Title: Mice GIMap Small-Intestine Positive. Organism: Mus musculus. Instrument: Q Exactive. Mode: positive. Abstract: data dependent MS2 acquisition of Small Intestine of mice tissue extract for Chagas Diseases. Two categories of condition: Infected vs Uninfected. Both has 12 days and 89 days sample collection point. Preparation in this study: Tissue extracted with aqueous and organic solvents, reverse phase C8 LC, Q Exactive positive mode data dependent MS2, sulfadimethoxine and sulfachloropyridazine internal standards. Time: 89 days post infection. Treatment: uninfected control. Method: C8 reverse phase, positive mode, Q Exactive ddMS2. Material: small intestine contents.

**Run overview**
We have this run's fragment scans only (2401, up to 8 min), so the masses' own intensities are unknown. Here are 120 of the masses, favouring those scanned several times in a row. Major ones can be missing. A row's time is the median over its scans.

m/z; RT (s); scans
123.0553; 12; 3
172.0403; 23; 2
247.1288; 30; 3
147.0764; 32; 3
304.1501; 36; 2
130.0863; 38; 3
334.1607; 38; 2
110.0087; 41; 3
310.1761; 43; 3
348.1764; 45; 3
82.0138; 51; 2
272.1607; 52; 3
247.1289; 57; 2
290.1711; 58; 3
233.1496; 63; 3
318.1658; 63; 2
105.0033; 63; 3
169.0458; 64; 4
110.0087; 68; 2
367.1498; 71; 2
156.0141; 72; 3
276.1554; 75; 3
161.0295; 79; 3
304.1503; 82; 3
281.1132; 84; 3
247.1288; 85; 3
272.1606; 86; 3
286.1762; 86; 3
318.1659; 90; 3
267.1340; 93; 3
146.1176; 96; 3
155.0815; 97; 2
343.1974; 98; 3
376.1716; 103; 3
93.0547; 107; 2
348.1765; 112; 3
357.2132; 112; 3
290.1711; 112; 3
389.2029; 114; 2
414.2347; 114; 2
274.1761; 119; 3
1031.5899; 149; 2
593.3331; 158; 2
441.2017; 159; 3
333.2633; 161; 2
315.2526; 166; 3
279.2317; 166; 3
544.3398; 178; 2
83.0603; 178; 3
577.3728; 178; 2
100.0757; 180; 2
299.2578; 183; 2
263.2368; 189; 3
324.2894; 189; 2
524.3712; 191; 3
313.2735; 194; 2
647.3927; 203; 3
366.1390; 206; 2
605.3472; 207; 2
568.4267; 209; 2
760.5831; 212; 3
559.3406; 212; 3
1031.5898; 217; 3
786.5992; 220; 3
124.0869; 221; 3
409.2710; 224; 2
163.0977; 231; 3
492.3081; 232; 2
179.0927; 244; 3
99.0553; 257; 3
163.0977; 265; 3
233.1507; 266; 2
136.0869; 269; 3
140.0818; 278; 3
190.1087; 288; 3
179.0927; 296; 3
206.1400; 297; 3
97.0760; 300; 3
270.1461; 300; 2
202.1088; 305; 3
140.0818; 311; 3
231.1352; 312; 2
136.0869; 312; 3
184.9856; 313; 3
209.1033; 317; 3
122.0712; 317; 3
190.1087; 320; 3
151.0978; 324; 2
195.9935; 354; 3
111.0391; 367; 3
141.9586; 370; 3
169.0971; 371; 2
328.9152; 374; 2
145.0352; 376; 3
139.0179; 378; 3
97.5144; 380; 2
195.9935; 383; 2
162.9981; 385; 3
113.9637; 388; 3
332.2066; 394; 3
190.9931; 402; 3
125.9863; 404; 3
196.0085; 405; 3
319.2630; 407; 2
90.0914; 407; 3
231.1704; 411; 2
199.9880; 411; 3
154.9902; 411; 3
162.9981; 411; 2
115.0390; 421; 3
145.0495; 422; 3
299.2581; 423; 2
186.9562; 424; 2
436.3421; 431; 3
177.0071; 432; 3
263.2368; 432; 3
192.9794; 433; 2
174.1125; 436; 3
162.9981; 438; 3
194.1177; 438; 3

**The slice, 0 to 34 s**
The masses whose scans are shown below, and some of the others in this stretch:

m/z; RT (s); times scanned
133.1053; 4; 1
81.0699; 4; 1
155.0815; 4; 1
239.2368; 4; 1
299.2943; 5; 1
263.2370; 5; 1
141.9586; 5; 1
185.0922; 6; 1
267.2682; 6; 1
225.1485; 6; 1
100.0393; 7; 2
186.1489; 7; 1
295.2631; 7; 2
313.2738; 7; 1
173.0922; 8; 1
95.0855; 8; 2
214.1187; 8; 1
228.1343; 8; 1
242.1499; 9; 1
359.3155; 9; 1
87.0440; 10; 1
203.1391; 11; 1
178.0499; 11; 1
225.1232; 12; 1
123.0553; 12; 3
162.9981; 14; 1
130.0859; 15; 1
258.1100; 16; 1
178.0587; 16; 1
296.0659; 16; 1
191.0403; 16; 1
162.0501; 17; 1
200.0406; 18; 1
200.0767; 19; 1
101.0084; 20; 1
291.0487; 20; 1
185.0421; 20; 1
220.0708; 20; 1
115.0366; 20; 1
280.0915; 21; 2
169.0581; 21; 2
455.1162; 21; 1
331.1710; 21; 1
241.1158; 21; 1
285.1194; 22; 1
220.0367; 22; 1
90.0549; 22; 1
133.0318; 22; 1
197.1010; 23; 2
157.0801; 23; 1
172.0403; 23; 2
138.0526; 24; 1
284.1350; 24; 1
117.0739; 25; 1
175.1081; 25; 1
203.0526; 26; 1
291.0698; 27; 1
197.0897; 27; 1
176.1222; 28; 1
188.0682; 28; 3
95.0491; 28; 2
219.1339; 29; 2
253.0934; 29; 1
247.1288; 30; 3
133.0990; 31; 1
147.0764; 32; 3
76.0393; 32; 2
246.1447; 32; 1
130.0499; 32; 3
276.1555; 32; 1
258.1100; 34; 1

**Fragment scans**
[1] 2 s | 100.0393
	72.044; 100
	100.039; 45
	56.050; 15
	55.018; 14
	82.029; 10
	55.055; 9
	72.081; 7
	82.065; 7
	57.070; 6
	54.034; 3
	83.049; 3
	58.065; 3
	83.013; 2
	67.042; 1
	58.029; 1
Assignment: [M+H]+ of C4H5NO2; best candidate, uncertain: Succinimide, O=C1CCC(=O)N1. Confidence 0.56.
Ranked candidates for C4H5NO2 [M+H]+:
  Succinimide, O=C1CCC(=O)N1 (56%)
  5-iminooxolan-2-one, N=C1CCC(=O)O1 (12%)
  none of these (32%)
Peak assignments:
  55.018 C3H3O+ (loss of CH3NO)
  56.050 C3H6N+ (loss of CO2)
  72.044 C3H6NO+ (loss of CO)
  82.029 C4H4NO+ (loss of H2O)
  100.039 C4H6NO2+ precursor

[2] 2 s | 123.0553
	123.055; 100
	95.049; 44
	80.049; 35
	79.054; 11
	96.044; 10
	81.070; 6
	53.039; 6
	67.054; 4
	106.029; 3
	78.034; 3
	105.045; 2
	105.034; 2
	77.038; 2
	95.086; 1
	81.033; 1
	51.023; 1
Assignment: Ion formula C6H7N2O+; adduct and structure open.

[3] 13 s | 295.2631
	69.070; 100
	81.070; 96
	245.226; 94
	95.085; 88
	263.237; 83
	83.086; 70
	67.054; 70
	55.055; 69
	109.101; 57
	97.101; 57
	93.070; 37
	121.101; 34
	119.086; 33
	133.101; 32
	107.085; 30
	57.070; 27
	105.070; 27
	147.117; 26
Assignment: Tentatively the lipid FA 18:1;O methyl ester (C19H36O3, [M+H-H2O]+). Confidence 0.66.
Peak assignments:
  55.055 C4H7+
  57.070 C4H9+
  67.054 C5H7+
  69.070 C5H9+
  81.070 C6H9+
  83.086 C6H11+
  93.070 C7H9+
  95.085 C7H11+
  97.101 C7H13+
  105.070 C8H9+
  107.085 C8H11+
  109.101 C8H13+
  119.086 C9H11+
  121.101 C9H13+
  133.101 C10H13+
  147.117 C11H15+
  245.226 C18H29+
  263.237 C18H31O+ (loss of CH4O)

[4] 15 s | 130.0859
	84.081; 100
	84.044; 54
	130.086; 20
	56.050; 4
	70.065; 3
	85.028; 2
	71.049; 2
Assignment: [M+H]+ of C6H11NO2; best candidate, uncertain: Pipecolic acid, O=C(O)C1CCCCN1. Confidence 0.70. Class: Carboxylic acids and derivatives.
Ranked candidates for C6H11NO2 [M+H]+:
  Pipecolic acid, O=C(O)C1CCCCN1 (70%)
  none of these (30%)
Peak assignments:
  56.050 C3H6N+ (loss of C3H6O2)
  84.044 C4H6NO+ (loss of C2H6O)
  84.081 C5H10N+ (loss of CH2O2)
  130.086 C6H12NO2+ precursor

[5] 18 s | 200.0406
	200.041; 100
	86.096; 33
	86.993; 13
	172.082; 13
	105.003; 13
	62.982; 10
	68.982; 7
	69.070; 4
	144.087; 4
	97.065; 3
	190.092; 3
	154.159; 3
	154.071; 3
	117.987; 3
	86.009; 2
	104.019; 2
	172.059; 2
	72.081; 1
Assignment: Unassigned.

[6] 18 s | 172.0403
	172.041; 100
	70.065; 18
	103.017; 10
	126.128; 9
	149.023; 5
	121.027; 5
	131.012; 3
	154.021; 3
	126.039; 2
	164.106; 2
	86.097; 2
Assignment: Tentative composition C5H11NNaO2S+. A better scan would help confirm this.

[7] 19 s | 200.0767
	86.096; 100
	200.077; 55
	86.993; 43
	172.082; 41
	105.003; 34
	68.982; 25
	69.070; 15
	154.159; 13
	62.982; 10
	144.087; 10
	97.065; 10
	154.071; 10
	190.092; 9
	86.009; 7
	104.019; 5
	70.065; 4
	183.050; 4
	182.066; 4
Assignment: Mass differences fit CO to 172.082.

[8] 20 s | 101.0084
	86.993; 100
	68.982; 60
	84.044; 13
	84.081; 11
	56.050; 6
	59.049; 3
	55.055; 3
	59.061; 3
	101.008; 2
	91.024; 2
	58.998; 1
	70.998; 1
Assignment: Probably not a sample metabolite as such: magnesium adduct ion, MgC2H5O3+. Confidence 0.97.

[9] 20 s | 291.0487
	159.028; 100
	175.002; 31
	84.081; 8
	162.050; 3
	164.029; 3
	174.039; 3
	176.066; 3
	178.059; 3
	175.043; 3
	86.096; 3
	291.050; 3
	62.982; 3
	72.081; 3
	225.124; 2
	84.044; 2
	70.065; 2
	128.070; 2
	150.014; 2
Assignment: [M+K]+ of C10H12N4O4; best candidate, uncertain: Deoxyinosine, O=c1[nH]cnc2c1ncn2C1CC(O)C(CO)O1. This ion alone may not settle the call. Confidence 0.57.
Peak assignments:
  84.081 C5H10N+
  291.050 C10H12KN4O4+ precursor

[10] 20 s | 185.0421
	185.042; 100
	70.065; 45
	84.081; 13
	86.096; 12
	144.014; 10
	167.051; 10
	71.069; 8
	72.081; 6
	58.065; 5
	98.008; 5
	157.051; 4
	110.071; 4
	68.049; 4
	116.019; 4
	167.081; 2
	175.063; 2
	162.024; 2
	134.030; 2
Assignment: No confident match or formula.

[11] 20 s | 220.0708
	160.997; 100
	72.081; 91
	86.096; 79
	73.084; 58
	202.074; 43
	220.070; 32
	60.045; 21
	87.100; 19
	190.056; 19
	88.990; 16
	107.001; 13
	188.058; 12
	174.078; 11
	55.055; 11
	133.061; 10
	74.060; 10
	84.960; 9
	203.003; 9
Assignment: Ion formula C6H16NNaO4P+; adduct and structure open. This ion alone may not settle the call. Confidence 0.97.
Peak assignments:
  55.055 C4H7+
  60.045 C2H6NO+
  72.081 C4H10N+
  74.060 C3H8NO+
  86.096 C5H12N+
  160.997 C3H7NaO4P+ (loss of C3H9N)
  220.070 C6H16NNaO4P+ precursor

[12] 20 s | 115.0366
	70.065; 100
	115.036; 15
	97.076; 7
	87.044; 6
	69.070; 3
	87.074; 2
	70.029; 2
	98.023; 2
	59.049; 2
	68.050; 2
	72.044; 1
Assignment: No confident match or formula.

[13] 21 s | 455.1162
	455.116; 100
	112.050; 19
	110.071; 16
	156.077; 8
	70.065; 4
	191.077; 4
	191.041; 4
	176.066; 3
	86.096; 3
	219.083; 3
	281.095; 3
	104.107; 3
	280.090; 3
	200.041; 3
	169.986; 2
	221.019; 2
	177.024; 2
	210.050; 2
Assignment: Small ions: 156.077 C6H10N3O2+, 112.050 C4H6N3O+, 110.071 C5H8N3+, 104.107 C5H14NO+, 86.096 C5H12N+, 70.065 C4H8N+. Commonly read as 110.071 (histidine immonium), 86.096 (leucine or isoleucine immonium), 70.065 (proline immonium), though other structures fit.

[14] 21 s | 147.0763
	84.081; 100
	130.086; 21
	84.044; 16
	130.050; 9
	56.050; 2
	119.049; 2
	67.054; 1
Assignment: Ion formula C5H11N2O3+; adduct and structure open.

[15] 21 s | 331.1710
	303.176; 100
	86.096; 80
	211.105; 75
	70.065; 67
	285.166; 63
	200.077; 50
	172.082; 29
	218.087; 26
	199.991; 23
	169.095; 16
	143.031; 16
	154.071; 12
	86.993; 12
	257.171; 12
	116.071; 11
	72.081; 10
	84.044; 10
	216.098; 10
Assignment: Mass differences fit CO to 303.176, CH2O2 to 285.166, C2H2O3 to 257.171. Small ions: 116.071 C5H10NO2+, 86.096 C5H12N+, 84.044 C4H6NO+, 72.081 C4H10N+, 70.065 C4H8N+. Commonly read as 86.096 (leucine or isoleucine immonium), 70.065 (proline immonium), though other structures fit.

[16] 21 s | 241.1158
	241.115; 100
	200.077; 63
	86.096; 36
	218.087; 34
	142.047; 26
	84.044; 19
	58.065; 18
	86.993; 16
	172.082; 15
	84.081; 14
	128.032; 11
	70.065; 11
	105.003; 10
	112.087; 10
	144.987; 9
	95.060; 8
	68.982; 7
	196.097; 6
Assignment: C9H18N2NaO4+; most likely C9H18N2O4 as [M+Na]+. No structure assigned. Confidence 0.88. Class: Carboxylic acids and derivatives.
Ranked candidates for C9H18N2O4 [M+Na]+:
  valylthreonine, CC(C)C(N)C(=O)NC(C(=O)O)C(C)O (15%)
  none of these (85%)
Peak assignments:
  58.065 C3H8N+
  70.065 C4H8N+
  84.044 C4H6NO+
  84.081 C5H10N+
  86.096 C5H12N+
  95.060 C5H7N2+
  128.032 C3H7NNaO3+
  142.047 C4H9NNaO3+ (loss of C5H9NO)
  241.115 C9H18N2NaO4+ precursor

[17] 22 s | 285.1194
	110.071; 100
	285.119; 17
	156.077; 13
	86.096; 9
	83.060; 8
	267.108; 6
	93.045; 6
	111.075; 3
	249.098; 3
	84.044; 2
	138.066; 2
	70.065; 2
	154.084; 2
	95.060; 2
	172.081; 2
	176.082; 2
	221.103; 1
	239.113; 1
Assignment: C11H17N4O5+; most likely C11H16N4O5 as [M+H]+. No structure assigned. Confidence 0.98.
Ranked candidates for C11H16N4O5 [M+H]+:
  Glutamylhistidine, NC(CCC(=O)O)C(=O)NC(Cc1c[nH]cn1)C(=O)O (23%)
  none of these (77%)
Peak assignments:
  83.060 C4H7N2+
  86.096 C5H12N+
  93.045 C5H5N2+
  110.071 C5H8N3+
  156.077 C6H10N3O2+
  267.108 C11H15N4O4+ (loss of H2O)
  285.119 C11H17N4O5+ precursor

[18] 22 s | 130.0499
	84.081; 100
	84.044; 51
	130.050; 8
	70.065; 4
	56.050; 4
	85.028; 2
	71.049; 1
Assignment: Ion formula C5H8NO3+; adduct and structure open. Possibly formed in the source. Much of the strong signal is not assigned to this ion.

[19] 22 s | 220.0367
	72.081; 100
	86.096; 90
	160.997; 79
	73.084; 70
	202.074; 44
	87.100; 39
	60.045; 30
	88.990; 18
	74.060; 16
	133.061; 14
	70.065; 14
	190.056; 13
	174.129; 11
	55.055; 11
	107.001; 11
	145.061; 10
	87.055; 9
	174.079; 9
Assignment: Tentative composition C9H11KNO3+. A better scan would help confirm this. Much of the strong signal is not assigned to this ion.

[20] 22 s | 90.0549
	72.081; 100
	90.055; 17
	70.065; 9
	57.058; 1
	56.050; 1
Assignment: Ion formula C3H8NO2+; adduct and structure open. Much of the strong signal is not assigned to this ion.

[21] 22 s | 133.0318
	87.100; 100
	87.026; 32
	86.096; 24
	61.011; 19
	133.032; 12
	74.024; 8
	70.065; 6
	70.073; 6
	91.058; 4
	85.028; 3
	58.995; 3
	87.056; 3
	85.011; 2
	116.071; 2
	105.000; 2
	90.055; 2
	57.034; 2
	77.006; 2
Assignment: Mass differences fit CH2O2 to 87.026.

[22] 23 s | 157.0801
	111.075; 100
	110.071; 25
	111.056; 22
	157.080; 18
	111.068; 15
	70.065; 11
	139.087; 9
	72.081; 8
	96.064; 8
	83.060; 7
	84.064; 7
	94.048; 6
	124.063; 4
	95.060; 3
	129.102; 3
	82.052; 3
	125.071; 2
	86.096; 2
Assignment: Ion formula C6H10N3O2+; adduct and structure open. What was isolated is the M+1 isotope of that ion.

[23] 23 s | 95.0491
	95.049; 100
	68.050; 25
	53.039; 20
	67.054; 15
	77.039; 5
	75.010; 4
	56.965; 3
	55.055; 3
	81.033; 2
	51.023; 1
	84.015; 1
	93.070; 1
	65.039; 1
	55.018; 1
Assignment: Ion formula C6H7O+; adduct and structure open. Possibly formed in the source. Confidence 1.00.
Peak assignments:
  51.023 C4H3+ (loss of C2H4O)
  53.039 C4H5+ (loss of C2H2O)
  65.039 C5H5+ (loss of CH2O)
  67.054 C5H7+ (loss of CO)
  77.039 C6H5+ (loss of H2O)
  81.033 C5H5O+ (loss of CH2)
  95.049 C6H7O+ precursor

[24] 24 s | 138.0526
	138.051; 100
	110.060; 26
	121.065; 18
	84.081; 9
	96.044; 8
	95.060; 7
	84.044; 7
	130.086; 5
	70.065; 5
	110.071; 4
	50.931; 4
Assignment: Tentative composition C5H9NNaO2+.

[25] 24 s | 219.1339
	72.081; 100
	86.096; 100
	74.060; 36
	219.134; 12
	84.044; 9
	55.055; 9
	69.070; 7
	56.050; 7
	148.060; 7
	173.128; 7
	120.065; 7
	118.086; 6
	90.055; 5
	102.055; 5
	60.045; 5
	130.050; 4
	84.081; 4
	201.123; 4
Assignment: Level 3: related to the [M+H]+ ion of gamma-Glutamyl-2-aminobutyric acid, CCC(NC(=O)CCC(N)C(=O)O)C(=O)O, with +H2 -O (-13.9793 Da). So [M+H]+ of C9H18N2O4. The formula is firmer than the structure.
Peak assignments:
  56.050 C3H6N+
  60.045 C2H6NO+
  69.070 C5H9+
  72.081 C4H10N+
  74.060 C3H8NO+
  84.044 C4H6NO+
  84.081 C5H10N+
  86.096 C5H12N+
  102.055 C4H8NO2+
  118.086 C5H12NO2+
  120.065 C4H10NO3+ (loss of C5H9NO)
  130.050 C5H8NO3+ (loss of C4H11NO)
  173.128 C8H17N2O2+ (loss of CH2O2)
  219.134 C9H19N2O4+ precursor

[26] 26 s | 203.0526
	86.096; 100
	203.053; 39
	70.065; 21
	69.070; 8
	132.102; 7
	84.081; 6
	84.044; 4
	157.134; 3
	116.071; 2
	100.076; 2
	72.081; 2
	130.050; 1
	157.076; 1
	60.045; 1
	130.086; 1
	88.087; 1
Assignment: Unassigned.

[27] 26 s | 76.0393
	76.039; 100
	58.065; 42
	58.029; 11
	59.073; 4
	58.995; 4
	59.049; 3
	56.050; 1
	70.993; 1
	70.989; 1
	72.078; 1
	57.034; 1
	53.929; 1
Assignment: C2H6NO2+; most likely C2H5NO2 as [M+H]+. No structure assigned.

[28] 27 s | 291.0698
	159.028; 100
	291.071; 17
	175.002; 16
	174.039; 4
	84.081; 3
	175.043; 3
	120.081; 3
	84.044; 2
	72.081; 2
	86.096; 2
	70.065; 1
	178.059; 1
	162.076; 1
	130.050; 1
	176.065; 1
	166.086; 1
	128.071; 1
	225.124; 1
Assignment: Likely Inosine, O=c1nc[nH]c2c1ncn2C1OC(CO)C(O)C1O (C10H12N4O5, [M+Na]+). Confidence 0.80. Class: Purine nucleosides.
Ranked candidates for C10H12N4O5 [M+Na]+:
  Inosine, O=c1nc[nH]c2c1ncn2C1OC(CO)C(O)C1O (80%)
  none of these (20%)
Peak assignments:
  159.028 C5H4N4NaO+
  291.071 C10H12N4NaO5+ precursor

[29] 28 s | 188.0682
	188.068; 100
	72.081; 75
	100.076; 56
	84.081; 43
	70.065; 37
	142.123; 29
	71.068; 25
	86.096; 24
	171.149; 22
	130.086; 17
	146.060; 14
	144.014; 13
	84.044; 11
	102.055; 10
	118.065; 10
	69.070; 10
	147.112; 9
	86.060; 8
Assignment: Tentative composition C9H11NNaO2+. This ion alone may not settle the call.

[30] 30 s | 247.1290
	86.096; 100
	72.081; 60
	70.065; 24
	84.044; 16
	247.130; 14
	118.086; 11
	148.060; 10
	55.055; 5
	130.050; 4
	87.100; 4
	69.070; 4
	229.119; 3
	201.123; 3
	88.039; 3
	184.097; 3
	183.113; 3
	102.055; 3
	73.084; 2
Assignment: Likely Val-Glu, CC(C)C(N)C(=O)NC(CCC(=O)O)C(=O)O or a close isomer (C10H18N2O5, [M+H]+). Confidence 0.71. Class: Carboxylic acids and derivatives.
Peak assignments:
  55.055 C4H7+
  70.065 C4H8N+
  72.081 C4H10N+
  84.044 C4H6NO+
  86.096 C5H12N+
  118.086 C5H12NO2+
  130.050 C5H8NO3+
  148.060 C5H10NO4+ (loss of C5H9NO)
  247.130 C10H19N2O5+ precursor

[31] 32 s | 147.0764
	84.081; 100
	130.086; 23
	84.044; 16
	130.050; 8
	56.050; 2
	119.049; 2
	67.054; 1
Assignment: Ion formula C5H11N2O3+; adduct and structure open.

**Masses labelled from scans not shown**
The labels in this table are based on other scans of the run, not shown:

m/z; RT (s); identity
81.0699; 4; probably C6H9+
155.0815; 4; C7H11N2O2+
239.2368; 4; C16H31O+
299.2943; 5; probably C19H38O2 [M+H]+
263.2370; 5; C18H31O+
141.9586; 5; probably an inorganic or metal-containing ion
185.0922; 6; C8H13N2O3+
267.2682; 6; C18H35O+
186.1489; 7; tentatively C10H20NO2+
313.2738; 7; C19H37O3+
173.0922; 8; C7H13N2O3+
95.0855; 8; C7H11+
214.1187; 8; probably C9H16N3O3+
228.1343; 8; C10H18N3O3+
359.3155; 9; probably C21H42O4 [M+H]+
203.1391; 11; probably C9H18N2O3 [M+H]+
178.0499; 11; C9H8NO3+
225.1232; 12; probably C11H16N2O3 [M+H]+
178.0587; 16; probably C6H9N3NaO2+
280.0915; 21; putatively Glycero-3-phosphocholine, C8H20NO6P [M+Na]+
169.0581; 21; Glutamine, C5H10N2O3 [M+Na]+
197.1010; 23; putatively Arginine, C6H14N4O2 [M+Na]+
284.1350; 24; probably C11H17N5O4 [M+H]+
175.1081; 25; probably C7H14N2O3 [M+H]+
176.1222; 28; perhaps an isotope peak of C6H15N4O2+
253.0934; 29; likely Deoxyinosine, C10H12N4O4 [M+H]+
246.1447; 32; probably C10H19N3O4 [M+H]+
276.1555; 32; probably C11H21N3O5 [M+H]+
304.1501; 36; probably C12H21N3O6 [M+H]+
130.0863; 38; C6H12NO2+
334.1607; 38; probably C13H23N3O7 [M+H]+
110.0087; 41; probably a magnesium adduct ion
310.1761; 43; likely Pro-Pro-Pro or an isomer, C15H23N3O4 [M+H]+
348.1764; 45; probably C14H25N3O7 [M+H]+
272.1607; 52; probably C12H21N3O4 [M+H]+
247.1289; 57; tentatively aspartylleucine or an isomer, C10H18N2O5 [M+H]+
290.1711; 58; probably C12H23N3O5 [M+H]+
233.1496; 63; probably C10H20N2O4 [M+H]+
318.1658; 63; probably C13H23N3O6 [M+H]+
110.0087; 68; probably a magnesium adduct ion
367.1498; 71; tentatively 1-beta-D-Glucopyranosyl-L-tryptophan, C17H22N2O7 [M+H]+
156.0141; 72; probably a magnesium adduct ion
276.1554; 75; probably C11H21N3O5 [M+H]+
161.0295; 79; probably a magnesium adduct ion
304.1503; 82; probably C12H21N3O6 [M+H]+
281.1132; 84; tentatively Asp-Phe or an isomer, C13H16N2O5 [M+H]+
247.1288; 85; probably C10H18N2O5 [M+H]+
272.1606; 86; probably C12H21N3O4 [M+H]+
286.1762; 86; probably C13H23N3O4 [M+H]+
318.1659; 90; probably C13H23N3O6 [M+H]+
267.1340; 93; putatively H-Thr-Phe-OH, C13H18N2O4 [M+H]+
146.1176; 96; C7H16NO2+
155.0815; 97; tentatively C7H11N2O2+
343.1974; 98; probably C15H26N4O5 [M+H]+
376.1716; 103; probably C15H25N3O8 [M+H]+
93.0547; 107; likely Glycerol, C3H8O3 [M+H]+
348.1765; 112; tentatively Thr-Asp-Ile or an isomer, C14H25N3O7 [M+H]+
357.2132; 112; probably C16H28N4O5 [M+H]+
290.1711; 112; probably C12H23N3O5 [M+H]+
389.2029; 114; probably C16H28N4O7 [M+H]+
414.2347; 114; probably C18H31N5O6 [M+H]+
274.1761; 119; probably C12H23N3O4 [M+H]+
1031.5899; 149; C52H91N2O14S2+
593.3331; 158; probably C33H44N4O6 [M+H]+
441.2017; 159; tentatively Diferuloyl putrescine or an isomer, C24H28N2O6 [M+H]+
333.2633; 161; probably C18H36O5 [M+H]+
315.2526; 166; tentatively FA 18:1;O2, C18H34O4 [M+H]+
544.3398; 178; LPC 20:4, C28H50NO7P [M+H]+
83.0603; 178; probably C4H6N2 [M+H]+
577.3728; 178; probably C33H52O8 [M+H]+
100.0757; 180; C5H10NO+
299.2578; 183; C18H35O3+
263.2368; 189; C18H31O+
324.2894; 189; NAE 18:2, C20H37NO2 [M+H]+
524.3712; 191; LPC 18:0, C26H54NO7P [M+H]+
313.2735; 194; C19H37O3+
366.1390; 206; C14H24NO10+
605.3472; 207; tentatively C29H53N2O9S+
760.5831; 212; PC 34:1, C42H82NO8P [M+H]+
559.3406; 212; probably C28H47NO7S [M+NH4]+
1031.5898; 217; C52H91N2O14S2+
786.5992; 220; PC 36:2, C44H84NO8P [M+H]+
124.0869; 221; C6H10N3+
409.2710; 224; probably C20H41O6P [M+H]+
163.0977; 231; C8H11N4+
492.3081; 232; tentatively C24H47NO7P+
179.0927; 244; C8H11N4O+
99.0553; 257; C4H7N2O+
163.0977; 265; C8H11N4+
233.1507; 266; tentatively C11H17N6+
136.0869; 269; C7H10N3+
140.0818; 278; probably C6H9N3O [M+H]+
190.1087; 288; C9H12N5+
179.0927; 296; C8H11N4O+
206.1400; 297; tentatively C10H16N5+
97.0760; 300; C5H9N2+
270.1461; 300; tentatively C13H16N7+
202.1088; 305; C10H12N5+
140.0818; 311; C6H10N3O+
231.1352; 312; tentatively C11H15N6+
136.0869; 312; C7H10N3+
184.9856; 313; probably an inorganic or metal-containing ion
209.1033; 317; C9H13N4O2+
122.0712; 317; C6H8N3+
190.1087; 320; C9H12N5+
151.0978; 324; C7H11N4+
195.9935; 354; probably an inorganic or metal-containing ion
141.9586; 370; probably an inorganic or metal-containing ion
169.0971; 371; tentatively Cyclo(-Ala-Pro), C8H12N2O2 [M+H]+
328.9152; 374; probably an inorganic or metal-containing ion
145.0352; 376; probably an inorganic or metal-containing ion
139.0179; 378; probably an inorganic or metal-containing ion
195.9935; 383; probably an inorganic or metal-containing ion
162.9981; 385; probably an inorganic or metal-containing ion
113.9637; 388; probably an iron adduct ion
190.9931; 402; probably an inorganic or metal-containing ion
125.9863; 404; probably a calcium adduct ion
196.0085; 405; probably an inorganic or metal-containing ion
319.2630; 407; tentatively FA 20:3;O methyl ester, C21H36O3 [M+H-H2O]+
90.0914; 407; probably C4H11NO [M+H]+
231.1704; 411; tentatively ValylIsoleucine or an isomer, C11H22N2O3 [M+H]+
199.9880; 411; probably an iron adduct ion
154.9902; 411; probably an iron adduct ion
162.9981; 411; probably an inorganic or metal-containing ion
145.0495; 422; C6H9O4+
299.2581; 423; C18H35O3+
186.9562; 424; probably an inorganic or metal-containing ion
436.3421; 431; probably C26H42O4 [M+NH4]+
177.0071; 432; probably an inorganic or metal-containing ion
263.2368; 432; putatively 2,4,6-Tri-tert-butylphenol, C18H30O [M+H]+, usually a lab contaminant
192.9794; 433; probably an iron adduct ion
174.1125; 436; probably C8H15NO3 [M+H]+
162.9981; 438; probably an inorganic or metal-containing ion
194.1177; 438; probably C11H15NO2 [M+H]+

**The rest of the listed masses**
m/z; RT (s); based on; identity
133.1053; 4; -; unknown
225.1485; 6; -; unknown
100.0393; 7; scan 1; tentatively Succinimide, C4H5NO2 [M+H]+
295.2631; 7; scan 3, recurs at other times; tentatively FA 18:1;O methyl ester, C19H36O3 [M+H-H2O]+ (perhaps background, or a peak's tail)
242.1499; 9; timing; probably [M+NH4]+ of the molecule that gives 225.1232 (C11H16N2O3)
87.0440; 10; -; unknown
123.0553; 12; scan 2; probably C6H7N2O+
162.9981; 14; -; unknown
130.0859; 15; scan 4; tentatively Pipecolic acid, C6H11NO2 [M+H]+
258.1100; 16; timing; probably [M+H]+ of the molecule that gives 280.0915 (putatively Glycero-3-phosphocholine)
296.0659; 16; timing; probably [M+K]+ of the molecule that gives 280.0915 (putatively Glycero-3-phosphocholine)
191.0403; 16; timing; probably [M+2Na-H]+ of the molecule that gives 169.0581 (Glutamine)
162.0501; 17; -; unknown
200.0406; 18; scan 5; unknown
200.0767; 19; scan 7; unknown
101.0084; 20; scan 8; probably a magnesium adduct ion
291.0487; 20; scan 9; tentatively Deoxyinosine, C10H12N4O4 [M+K]+
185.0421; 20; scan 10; unknown
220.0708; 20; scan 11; probably C6H16NNaO4P+
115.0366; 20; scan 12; unknown
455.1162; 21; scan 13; unknown
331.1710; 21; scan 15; unknown
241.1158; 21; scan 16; probably C9H18N2O4 [M+Na]+
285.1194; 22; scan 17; probably C11H16N4O5 [M+H]+
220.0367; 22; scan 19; tentatively C9H11KNO3+ (the spectrum may be mixed)
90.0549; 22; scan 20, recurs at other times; probably C3H8NO2+ (the spectrum may be mixed) (perhaps background, or a peak's tail)
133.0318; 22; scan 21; unknown
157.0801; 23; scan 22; perhaps an isotope peak of C6H10N3O2+
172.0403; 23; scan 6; tentatively C5H11NNaO2S+
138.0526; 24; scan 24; tentatively C5H9NNaO2+
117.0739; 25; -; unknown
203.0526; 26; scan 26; unknown
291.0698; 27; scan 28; likely Inosine, C10H12N4O5 [M+Na]+
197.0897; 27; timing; probably [M+Na]+ of the molecule that gives 175.1081 (C7H14N2O3)
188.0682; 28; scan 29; tentatively C9H11NNaO2+
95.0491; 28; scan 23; C6H7O+
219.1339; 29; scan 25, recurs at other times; probably C9H18N2O4 [M+H]+ (perhaps background, or a peak's tail)
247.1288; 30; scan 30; likely Val-Glu or an isomer, C10H18N2O5 [M+H]+
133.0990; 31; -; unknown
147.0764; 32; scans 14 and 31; probably C5H11N2O3+
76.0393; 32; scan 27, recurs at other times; probably C2H5NO2 [M+H]+ (perhaps background, or a peak's tail)
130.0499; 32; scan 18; probably C5H8NO3+ (the spectrum may be mixed)
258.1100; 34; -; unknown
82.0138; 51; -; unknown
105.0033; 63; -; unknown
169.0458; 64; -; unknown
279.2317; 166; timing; probably [M+H-2H2O]+ of the molecule that gives 315.2526 (tentatively FA 18:1;O2)
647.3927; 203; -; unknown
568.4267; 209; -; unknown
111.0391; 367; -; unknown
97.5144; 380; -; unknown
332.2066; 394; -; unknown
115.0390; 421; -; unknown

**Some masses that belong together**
- At 12 s, 2 masses probably come from one molecule, C11H16N2O3: 225.1232 [M+H]+ and 242.1499 [M+NH4]+.
- At 21 s, 3 masses probably come from one molecule, putatively Glycero-3-phosphocholine (C8H20NO6P): 280.0915 [M+Na]+, 258.1100 [M+H]+ and 296.0659 [M+K]+.
- At 21 s, 2 masses probably come from one molecule, Glutamine (C5H10N2O3): 169.0581 [M+Na]+ and 191.0403 [M+2Na-H]+.
- At 25 s, 2 masses probably come from one molecule, C7H14N2O3: 175.1081 [M+H]+ and 197.0897 [M+Na]+.
- At 166 s, 2 masses probably come from one molecule, tentatively FA 18:1;O2 (C18H34O4): 315.2526 [M+H]+ and 279.2317 [M+H-2H2O]+.